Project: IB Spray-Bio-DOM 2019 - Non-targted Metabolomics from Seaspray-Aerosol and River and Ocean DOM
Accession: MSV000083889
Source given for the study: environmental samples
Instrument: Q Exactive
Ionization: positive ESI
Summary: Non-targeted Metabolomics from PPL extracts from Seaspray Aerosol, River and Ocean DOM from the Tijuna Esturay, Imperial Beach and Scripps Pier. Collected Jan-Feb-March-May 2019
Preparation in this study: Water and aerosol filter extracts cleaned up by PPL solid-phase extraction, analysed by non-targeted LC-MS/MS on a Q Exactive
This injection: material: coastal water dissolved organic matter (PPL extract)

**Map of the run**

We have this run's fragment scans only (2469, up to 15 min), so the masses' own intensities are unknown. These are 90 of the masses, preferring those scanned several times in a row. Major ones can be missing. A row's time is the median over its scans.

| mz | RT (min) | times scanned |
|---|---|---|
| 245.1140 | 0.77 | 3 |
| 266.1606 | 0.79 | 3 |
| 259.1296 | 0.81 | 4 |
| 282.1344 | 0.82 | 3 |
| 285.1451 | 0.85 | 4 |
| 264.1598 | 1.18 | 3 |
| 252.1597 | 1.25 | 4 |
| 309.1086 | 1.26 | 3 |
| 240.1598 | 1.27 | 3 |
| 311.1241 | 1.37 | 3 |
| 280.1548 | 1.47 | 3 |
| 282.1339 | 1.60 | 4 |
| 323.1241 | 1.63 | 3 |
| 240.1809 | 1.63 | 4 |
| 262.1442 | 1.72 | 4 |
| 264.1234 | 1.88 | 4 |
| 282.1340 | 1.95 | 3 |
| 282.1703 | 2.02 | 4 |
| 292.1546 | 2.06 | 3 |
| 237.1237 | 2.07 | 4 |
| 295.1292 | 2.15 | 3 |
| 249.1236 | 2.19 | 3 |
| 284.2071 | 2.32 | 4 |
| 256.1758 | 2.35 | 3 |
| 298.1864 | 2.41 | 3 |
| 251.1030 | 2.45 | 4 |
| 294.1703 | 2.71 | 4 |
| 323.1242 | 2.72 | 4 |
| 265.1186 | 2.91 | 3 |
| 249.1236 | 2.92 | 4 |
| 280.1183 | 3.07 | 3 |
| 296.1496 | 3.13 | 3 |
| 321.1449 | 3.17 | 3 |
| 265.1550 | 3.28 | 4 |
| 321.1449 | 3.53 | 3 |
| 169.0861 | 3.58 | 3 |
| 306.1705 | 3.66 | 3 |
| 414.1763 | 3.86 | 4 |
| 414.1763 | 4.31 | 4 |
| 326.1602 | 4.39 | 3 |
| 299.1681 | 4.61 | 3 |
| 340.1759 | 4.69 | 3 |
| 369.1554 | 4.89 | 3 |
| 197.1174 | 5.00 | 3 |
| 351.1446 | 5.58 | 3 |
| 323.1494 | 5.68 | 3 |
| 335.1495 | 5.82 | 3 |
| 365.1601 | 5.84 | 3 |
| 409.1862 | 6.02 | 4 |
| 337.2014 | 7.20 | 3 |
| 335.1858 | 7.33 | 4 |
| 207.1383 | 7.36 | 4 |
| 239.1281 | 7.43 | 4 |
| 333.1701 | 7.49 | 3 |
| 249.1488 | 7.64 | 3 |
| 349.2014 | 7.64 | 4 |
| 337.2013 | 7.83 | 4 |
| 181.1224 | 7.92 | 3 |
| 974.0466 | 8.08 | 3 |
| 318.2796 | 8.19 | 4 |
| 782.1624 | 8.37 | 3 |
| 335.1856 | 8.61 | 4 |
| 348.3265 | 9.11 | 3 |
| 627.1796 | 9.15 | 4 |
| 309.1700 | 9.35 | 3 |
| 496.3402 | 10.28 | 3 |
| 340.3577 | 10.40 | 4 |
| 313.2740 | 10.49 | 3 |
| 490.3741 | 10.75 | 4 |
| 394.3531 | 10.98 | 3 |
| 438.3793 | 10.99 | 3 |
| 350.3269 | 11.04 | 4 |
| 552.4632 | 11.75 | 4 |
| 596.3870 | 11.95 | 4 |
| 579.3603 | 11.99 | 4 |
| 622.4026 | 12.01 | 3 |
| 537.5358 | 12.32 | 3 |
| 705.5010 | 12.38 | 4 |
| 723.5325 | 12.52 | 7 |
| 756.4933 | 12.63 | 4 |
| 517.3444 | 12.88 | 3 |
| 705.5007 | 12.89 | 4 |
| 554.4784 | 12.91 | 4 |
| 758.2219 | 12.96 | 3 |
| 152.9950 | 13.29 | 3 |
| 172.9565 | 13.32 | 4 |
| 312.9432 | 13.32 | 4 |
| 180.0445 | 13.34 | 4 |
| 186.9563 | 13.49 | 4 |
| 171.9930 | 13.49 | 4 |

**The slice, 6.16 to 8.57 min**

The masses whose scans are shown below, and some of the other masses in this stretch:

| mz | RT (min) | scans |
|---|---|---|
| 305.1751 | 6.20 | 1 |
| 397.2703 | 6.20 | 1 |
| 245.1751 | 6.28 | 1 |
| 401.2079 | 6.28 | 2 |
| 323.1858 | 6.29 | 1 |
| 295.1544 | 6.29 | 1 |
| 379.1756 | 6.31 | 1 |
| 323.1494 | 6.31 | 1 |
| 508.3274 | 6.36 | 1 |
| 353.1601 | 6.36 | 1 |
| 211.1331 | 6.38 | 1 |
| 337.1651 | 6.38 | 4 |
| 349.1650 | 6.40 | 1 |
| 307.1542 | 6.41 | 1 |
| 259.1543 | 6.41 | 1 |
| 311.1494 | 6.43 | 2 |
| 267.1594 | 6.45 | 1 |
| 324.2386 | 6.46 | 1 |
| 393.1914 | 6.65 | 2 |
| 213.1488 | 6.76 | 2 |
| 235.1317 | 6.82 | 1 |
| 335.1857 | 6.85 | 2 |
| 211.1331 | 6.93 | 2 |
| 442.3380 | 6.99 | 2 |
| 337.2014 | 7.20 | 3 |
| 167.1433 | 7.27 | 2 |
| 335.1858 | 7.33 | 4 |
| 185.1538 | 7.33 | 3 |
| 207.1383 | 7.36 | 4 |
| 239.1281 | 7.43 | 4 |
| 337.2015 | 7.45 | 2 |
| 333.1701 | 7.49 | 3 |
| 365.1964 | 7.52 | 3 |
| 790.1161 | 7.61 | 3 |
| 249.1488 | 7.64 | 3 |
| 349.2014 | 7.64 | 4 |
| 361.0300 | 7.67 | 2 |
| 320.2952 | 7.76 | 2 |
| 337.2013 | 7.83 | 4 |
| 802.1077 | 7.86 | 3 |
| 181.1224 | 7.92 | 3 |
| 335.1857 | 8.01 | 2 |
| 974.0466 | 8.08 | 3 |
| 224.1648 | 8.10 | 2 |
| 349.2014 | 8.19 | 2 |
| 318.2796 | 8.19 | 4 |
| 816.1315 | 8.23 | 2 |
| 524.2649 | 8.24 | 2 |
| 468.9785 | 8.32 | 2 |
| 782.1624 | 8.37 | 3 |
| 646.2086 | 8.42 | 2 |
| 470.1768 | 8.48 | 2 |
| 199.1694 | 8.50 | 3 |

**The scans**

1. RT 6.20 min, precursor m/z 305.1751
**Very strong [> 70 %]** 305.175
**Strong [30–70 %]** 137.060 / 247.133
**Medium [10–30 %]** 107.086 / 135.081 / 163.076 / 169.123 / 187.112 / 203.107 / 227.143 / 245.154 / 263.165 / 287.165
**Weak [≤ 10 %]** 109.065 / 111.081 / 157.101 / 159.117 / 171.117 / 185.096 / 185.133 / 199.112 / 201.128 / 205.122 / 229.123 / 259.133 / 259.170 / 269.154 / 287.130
The ion is C18H25O4+. (p = 0.99).
Assigned peaks: 305.175: precursor; 287.165: C18H23O3+; 269.154: C18H21O2+; 263.165: C16H23O3+; 259.170: C17H23O2+; 259.133: C16H19O3+; 247.133: C15H19O3+; 245.154: C16H21O2+; 229.123: C15H17O2+; 227.143: C16H19O+; 205.122: C13H17O2+; 203.107: C13H15O2+; 201.128: C14H17O+; 199.112: C14H15O+; 187.112: C13H15O+; 185.133: C14H17+; 185.096: C13H13O+; 171.117: C13H15+; 169.123: C10H17O2+; 163.076: C10H11O2+; 159.117: C12H15+; 157.101: C12H13+; 137.060: C8H9O2+; 135.081: C9H11O+; 111.081: C7H11O+; 109.065: C7H9O+; 107.086: C8H11+

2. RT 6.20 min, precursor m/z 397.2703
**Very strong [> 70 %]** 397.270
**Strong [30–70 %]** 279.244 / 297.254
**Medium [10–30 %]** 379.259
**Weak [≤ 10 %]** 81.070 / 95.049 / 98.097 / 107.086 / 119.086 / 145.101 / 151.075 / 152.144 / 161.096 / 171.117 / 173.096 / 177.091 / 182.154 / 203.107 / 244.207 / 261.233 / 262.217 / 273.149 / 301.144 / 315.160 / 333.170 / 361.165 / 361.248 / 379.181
C21H37N2O5+; most likely C21H36N2O5 as [M+H]+. No structure assigned. (p = 0.84).
Assigned peaks: 397.270: precursor; 379.259: C21H35N2O4+; 297.254: C17H33N2O2+; 279.244: C17H31N2O+; 262.217: C17H28NO+; 261.233: C17H29N2+; 244.207: C17H26N+; 182.154: C11H20NO+; 152.144: C10H18N+; 107.086: C8H11+; 98.097: C6H12N+

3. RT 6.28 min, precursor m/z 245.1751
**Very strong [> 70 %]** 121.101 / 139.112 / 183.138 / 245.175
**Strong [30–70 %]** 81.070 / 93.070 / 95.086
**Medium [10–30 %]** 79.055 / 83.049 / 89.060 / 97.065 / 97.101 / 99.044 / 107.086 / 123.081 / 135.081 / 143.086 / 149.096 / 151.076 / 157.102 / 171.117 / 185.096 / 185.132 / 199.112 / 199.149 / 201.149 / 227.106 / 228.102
The ion is C13H25O4+. (p = 1.00).
Assigned peaks: 245.175: precursor; 201.149: C11H21O3+; 183.138: C11H19O2+; 157.102: C12H13+; 149.096: C10H13O+; 143.086: C11H11+; 139.112: C9H15O+; 123.081: C8H11O+; 121.101: C9H13+; 107.086: C8H11+; 99.044: C5H7O2+; 97.101: C7H13+; 97.065: C6H9O+; 95.086: C7H11+; 93.070: C7H9+; 89.060: C4H9O2+; 83.049: C5H7O+; 81.070: C6H9+; 79.055: C6H7+

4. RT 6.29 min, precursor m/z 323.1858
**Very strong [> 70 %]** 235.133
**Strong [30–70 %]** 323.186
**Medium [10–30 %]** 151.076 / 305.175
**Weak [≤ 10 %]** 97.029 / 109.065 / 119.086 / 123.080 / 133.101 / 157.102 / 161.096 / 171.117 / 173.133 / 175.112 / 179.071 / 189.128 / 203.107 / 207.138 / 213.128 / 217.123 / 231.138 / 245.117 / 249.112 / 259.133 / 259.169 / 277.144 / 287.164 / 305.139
The ion is C18H27O5+. (p = 1.00).
Assigned peaks: 323.186: precursor; 305.175: C18H25O4+; 287.164: C18H23O3+; 235.133: C14H19O3+; 217.123: C14H17O2+; 207.138: C13H19O2+; 189.128: C13H17O+; 179.071: C10H11O3+; 175.112: C12H15O+; 161.096: C11H13O+; 151.076: C9H11O2+; 97.029: C5H5O2+

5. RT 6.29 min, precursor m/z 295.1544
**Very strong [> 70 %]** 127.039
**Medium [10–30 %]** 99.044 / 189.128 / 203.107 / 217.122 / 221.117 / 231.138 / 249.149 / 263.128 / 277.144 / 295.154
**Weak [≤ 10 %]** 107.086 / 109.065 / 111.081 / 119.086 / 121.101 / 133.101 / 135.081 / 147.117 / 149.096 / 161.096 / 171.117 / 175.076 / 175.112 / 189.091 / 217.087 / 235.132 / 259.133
C16H23O5+; most likely C16H22O5 as [M+H]+. No structure assigned. (p = 0.90).
Assigned peaks: 295.154: precursor; 277.144: C16H21O4+; 263.128: C15H19O4+; 259.133: C16H19O3+; 249.149: C15H21O3+; 235.132: C14H19O3+; 231.138: C15H19O2+; 221.117: C13H17O3+; 217.122: C14H17O2+; 217.087: C13H13O3+; 203.107: C13H15O2+; 189.128: C13H17O+; 189.091: C12H13O2+; 175.112: C12H15O+; 175.076: C11H11O2+; 171.117: C13H15+; 161.096: C11H13O+; 149.096: C10H13O+; 147.117: C11H15+; 135.081: C9H11O+; 133.101: C10H13+; 127.039: C6H7O3+; 121.101: C9H13+; 119.086: C9H11+; 111.081: C7H11O+; 109.065: C7H9O+; 107.086: C8H11+; 99.044: C5H7O2+

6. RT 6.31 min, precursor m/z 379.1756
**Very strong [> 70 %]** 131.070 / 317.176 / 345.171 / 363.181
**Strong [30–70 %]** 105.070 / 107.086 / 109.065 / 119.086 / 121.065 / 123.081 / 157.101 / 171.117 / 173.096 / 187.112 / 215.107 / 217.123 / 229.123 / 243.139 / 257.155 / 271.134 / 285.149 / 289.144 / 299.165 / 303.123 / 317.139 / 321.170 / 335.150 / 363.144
C20H27O7+; most likely C20H26O7 as [M+H]+. No structure assigned. (p = 0.90).
Assigned peaks: 363.144: C19H23O7+; 335.150: C18H23O6+; 321.170: C18H25O5+; 317.176: C19H25O4+; 317.139: C18H21O5+; 303.123: C17H19O5+; 299.165: C19H23O3+; 289.144: C17H21O4+; 285.149: C18H21O3+; 271.134: C17H19O3+; 257.155: C17H21O2+; 243.139: C16H19O2+; 229.123: C15H17O2+; 217.123: C14H17O2+; 215.107: C14H15O2+; 187.112: C13H15O+; 173.096: C12H13O+; 171.117: C13H15+; 157.101: C12H13+; 131.070: C6H11O3+; 123.081: C8H11O+; 121.065: C8H9O+; 119.086: C9H11+; 109.065: C7H9O+; 107.086: C8H11+; 105.070: C8H9+

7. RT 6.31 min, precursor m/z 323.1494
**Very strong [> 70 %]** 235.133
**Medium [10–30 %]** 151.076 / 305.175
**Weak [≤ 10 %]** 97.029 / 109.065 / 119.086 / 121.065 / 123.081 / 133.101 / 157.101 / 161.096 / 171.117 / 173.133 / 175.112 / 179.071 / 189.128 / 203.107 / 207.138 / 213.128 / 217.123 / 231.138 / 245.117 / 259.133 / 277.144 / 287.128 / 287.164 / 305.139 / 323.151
C17H23O6+; most likely C17H22O6 as [M+H]+. No structure assigned. (p = 0.80).
Assigned peaks: 323.151: precursor; 305.139: C17H21O5+; 259.133: C16H19O3+; 235.133: C14H19O3+; 231.138: C15H19O2+; 217.123: C14H17O2+; 207.138: C13H19O2+; 189.128: C13H17O+; 179.071: C10H11O3+; 175.112: C12H15O+; 161.096: C11H13O+; 151.076: C9H11O2+; 97.029: C5H5O2+

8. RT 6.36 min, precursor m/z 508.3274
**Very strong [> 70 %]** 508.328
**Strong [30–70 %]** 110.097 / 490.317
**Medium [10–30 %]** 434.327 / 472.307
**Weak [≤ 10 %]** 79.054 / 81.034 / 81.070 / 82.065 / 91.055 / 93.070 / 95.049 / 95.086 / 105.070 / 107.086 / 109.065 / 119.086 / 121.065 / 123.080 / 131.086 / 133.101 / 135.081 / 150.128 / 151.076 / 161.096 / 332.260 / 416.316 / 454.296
The ion is C28H46NO7+. (p = 1.00).
Assigned peaks: 508.328: precursor; 490.317: C28H44NO6+; 472.307: C28H42NO5+; 434.327: C26H44NO4+; 416.316: C26H42NO3+; 110.097: C7H12N+; 93.070: C7H9+

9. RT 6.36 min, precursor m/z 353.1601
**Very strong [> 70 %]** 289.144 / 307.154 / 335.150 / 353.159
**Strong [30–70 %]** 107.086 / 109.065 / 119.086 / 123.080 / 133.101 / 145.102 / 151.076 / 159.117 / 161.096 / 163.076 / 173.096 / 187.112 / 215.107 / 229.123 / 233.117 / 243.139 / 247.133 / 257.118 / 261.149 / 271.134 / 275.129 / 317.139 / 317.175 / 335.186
The ion is C18H25O7+. (p = 1.00).
Assigned peaks: 353.159: precursor; 335.150: C18H23O6+; 317.139: C18H21O5+; 307.154: C17H23O5+; 289.144: C17H21O4+; 275.129: C16H19O4+; 271.134: C17H19O3+; 261.149: C16H21O3+; 257.118: C16H17O3+; 247.133: C15H19O3+; 243.139: C16H19O2+; 233.117: C14H17O3+; 229.123: C15H17O2+; 215.107: C14H15O2+; 187.112: C13H15O+; 173.096: C12H13O+; 163.076: C10H11O2+; 161.096: C11H13O+; 159.117: C12H15+; 151.076: C9H11O2+; 145.102: C11H13+; 133.101: C10H13+; 123.080: C8H11O+; 119.086: C9H11+; 109.065: C7H9O+; 107.086: C8H11+

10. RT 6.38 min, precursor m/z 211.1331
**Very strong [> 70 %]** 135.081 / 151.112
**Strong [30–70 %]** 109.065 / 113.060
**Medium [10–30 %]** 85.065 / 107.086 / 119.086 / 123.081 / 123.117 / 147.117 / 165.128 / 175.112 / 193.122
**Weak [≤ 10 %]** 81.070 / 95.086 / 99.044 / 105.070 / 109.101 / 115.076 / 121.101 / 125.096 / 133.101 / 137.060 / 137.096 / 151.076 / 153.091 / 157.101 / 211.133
C12H19O3+; most likely C12H18O3 as [M+H]+. No structure assigned. (p = 0.80).
Assigned peaks: 211.133: precursor; 193.122: C12H17O2+; 175.112: C12H15O+; 165.128: C11H17O+; 157.101: C12H13+; 151.112: C10H15O+; 151.076: C9H11O2+; 147.117: C11H15+; 137.060: C8H9O2+; 135.081: C9H11O+; 133.101: C10H13+; 125.096: C8H13O+; 123.117: C9H15+; 123.081: C8H11O+; 121.101: C9H13+; 119.086: C9H11+; 113.060: C6H9O2+; 109.101: C8H13+; 109.065: C7H9O+; 107.086: C8H11+; 105.070: C8H9+; 95.086: C7H11+; 85.065: C5H9O+; 81.070: C6H9+

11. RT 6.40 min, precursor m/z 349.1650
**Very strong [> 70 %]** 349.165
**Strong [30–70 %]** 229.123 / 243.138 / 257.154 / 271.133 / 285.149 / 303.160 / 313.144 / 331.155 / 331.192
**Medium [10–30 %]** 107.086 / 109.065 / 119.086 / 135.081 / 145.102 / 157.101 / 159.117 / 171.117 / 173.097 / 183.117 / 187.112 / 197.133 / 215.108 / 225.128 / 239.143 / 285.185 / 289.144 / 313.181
The ion is C19H25O6+. (p = 1.00).
Assigned peaks: 349.165: precursor; 331.155: C19H23O5+; 313.144: C19H21O4+; 303.160: C18H23O4+; 289.144: C17H21O4+; 285.149: C18H21O3+; 271.133: C17H19O3+; 257.154: C17H21O2+; 243.138: C16H19O2+; 239.143: C17H19O+; 229.123: C15H17O2+; 225.128: C16H17O+; 215.108: C14H15O2+; 197.133: C15H17+; 187.112: C13H15O+; 183.117: C14H15+; 173.097: C12H13O+; 171.117: C13H15+; 159.117: C12H15+; 157.101: C12H13+; 145.102: C11H13+; 135.081: C9H11O+; 119.086: C9H11+; 109.065: C7H9O+; 107.086: C8H11+

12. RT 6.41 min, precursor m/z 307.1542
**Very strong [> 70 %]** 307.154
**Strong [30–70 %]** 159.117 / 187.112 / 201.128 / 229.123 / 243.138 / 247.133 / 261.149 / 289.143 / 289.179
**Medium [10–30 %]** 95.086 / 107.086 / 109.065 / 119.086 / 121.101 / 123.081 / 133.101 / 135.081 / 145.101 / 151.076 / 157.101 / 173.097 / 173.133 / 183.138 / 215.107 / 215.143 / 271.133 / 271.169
The ion is C17H23O5+. (p = 1.00).
Assigned peaks: 307.154: precursor; 289.143: C17H21O4+; 271.133: C17H19O3+; 261.149: C16H21O3+; 247.133: C15H19O3+; 243.138: C16H19O2+; 229.123: C15H17O2+; 215.143: C15H19O+; 215.107: C14H15O2+; 201.128: C14H17O+; 187.112: C13H15O+; 183.138: C11H19O2+; 173.133: C13H17+; 173.097: C12H13O+; 159.117: C12H15+; 157.101: C12H13+; 151.076: C9H11O2+; 145.101: C11H13+; 135.081: C9H11O+; 133.101: C10H13+; 123.081: C8H11O+; 121.101: C9H13+; 119.086: C9H11+; 109.065: C7H9O+; 107.086: C8H11+; 95.086: C7H11+

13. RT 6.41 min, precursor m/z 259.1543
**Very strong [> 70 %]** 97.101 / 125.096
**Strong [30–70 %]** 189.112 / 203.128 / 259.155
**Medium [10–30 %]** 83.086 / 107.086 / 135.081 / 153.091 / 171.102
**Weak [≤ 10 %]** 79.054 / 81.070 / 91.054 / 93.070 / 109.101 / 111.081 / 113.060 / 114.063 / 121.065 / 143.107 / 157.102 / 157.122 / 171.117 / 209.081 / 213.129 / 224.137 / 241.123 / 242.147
The ion is C13H23O5+. (p = 1.00).
Assigned peaks: 259.155: precursor; 203.128: C10H19O4+; 189.112: C9H17O4+; 171.102: C9H15O3+; 157.122: C9H17O2+; 153.091: C9H13O2+; 143.107: C8H15O2+; 135.081: C9H11O+; 125.096: C8H13O+; 113.060: C6H9O2+; 111.081: C7H11O+; 109.101: C8H13+; 107.086: C8H11+; 97.101: C7H13+; 93.070: C7H9+; 83.086: C6H11+; 81.070: C6H9+; 79.054: C6H7+

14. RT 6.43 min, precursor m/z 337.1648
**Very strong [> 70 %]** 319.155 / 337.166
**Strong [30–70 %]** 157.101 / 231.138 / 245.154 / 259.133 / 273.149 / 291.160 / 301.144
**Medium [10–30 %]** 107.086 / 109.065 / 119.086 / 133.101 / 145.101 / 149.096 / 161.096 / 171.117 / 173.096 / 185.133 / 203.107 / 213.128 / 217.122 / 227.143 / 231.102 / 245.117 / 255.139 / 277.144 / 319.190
C18H25O6+; most likely C18H24O6 as [M+H]+. No structure assigned. (p = 0.97).
Assigned peaks: 337.166: precursor; 319.155: C18H23O5+; 301.144: C18H21O4+; 291.160: C17H23O4+; 277.144: C16H21O4+; 273.149: C17H21O3+; 259.133: C16H19O3+; 255.139: C17H19O2+; 245.154: C16H21O2+; 245.117: C15H17O3+; 231.138: C15H19O2+; 231.102: C14H15O3+; 227.143: C16H19O+; 217.122: C14H17O2+; 213.128: C15H17O+; 203.107: C13H15O2+; 185.133: C14H17+; 173.096: C12H13O+; 171.117: C13H15+; 161.096: C11H13O+; 157.101: C12H13+; 149.096: C10H13O+; 145.101: C11H13+; 133.101: C10H13+; 119.086: C9H11+; 109.065: C7H9O+; 107.086: C8H11+

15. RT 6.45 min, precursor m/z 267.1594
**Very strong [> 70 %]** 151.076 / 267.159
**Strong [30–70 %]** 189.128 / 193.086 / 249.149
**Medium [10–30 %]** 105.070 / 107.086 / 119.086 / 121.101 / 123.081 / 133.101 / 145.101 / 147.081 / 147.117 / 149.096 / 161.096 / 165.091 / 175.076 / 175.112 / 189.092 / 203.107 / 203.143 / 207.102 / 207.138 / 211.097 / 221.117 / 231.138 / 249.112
The ion is C15H23O4+. (p = 1.00).
Assigned peaks: 267.159: precursor; 249.149: C15H21O3+; 231.138: C15H19O2+; 221.117: C13H17O3+; 211.097: C11H15O4+; 207.138: C13H19O2+; 207.102: C12H15O3+; 203.143: C14H19O+; 203.107: C13H15O2+; 193.086: C11H13O3+; 189.128: C13H17O+; 189.092: C12H13O2+; 175.112: C12H15O+; 165.091: C10H13O2+; 161.096: C11H13O+; 151.076: C9H11O2+; 149.096: C10H13O+; 147.117: C11H15+; 147.081: C10H11O+; 145.101: C11H13+; 133.101: C10H13+; 123.081: C8H11O+; 121.101: C9H13+; 119.086: C9H11+; 107.086: C8H11+; 105.070: C8H9+

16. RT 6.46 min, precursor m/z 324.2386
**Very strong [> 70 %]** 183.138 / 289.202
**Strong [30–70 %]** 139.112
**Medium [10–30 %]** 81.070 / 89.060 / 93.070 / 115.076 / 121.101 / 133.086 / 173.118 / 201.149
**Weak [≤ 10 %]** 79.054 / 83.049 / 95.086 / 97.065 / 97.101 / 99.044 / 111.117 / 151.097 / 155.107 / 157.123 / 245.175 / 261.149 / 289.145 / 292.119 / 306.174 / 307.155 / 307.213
C15H34NO6+; most likely C15H30O6 as [M+NH4]+. No structure assigned. (p = 0.98).
Chance of each structure for C15H30O6 [M+NH4]+: O=C(CCCCCCCCO)OCCOCCOCCO (in silico): 7%; O=C(O)CCCCCCCCOCCOCCOCCO (in silico): 3%; none of these: 90%
Assigned peaks: 289.202: C15H29O5+; 245.175: C13H25O4+; 173.118: C9H17O3+; 157.123: C9H17O2+; 155.107: C9H15O2+; 151.097: C6H15O4+; 139.112: C9H15O+; 133.086: C6H13O3+; 121.101: C9H13+; 115.076: C6H11O2+; 111.117: C8H15+; 99.044: C5H7O2+; 97.101: C7H13+; 97.065: C6H9O+; 95.086: C7H11+; 93.070: C7H9+; 89.060: C4H9O2+; 81.070: C6H9+; 79.054: C6H7+

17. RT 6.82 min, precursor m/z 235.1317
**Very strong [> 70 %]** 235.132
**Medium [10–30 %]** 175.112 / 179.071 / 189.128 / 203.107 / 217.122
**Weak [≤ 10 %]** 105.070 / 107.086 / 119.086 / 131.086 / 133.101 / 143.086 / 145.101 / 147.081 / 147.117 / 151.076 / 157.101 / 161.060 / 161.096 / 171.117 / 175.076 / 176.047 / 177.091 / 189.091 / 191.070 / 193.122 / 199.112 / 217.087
Small ions: 171.117 C13H15+, 157.101 C12H13+, 151.076 C9H11O2+, 147.117 C11H15+, 145.101 C11H13+, 143.086 C11H11+, 133.101 C10H13+, 131.086 C10H11+, 119.086 C9H11+, 107.086 C8H11+, 105.070 C8H9+.

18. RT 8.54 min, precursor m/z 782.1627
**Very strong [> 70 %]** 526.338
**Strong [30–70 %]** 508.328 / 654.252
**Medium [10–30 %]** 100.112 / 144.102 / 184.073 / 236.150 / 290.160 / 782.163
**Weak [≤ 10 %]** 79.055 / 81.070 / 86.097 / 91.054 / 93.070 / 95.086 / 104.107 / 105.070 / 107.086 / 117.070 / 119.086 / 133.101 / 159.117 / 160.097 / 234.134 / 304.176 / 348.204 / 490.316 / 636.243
Small ions: 144.102 C7H14NO2+, 105.070 C8H9+, 104.107 C5H14NO+, 100.112 C6H14N+.

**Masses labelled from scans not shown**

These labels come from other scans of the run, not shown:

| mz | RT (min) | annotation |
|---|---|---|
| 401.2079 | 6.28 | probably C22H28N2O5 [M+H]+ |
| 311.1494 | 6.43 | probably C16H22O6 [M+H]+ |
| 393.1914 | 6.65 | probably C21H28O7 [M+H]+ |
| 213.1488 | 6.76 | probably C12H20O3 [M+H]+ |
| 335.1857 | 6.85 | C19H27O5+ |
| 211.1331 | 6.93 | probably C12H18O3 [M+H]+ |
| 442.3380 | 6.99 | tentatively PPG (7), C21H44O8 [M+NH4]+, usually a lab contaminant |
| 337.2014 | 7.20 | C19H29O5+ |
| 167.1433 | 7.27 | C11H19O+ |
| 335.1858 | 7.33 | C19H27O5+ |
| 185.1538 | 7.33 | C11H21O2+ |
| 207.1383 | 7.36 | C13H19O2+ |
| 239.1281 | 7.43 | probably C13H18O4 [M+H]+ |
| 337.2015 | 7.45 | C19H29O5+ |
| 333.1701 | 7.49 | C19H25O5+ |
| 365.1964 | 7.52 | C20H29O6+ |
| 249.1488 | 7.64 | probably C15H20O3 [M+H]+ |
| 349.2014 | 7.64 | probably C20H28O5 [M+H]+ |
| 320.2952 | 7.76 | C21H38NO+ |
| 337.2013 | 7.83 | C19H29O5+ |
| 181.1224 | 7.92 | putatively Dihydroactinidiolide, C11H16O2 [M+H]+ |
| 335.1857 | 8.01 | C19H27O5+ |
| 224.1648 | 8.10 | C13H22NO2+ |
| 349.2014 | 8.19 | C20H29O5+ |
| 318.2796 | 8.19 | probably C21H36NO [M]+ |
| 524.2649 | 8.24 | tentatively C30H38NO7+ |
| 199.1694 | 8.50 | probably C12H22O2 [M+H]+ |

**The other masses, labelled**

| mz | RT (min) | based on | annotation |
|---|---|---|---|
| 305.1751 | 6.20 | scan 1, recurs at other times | C18H25O4+ (perhaps background, or a peak's tail) |
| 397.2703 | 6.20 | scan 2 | probably C21H36N2O5 [M+H]+ |
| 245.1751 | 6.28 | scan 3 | C13H25O4+ |
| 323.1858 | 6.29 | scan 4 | C18H27O5+ |
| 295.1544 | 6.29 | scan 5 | probably C16H22O5 [M+H]+ |
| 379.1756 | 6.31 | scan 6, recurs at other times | probably C20H26O7 [M+H]+ (perhaps background, or a peak's tail) |
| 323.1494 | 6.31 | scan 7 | probably C17H22O6 [M+H]+ |
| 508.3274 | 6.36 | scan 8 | C28H46NO7+ |
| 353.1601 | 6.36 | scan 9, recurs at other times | C18H25O7+ (perhaps background, or a peak's tail) |
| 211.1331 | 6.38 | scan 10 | probably C12H18O3 [M+H]+ |
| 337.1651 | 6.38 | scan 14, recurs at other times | probably C18H24O6 [M+H]+ (perhaps background, or a peak's tail) |
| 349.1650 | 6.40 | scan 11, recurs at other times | C19H25O6+ (perhaps background, or a peak's tail) |
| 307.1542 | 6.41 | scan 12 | C17H23O5+ |
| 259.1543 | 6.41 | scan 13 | C13H23O5+ |
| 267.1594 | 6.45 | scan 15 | C15H23O4+ |
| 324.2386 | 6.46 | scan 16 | probably C15H30O6 [M+NH4]+, in a PEG-type series, so probably a contaminant |
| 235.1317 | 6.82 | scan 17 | no label |
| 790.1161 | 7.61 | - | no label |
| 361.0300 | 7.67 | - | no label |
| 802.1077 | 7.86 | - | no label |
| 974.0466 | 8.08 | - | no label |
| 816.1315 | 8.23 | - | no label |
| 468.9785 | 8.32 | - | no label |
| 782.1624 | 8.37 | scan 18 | no label |
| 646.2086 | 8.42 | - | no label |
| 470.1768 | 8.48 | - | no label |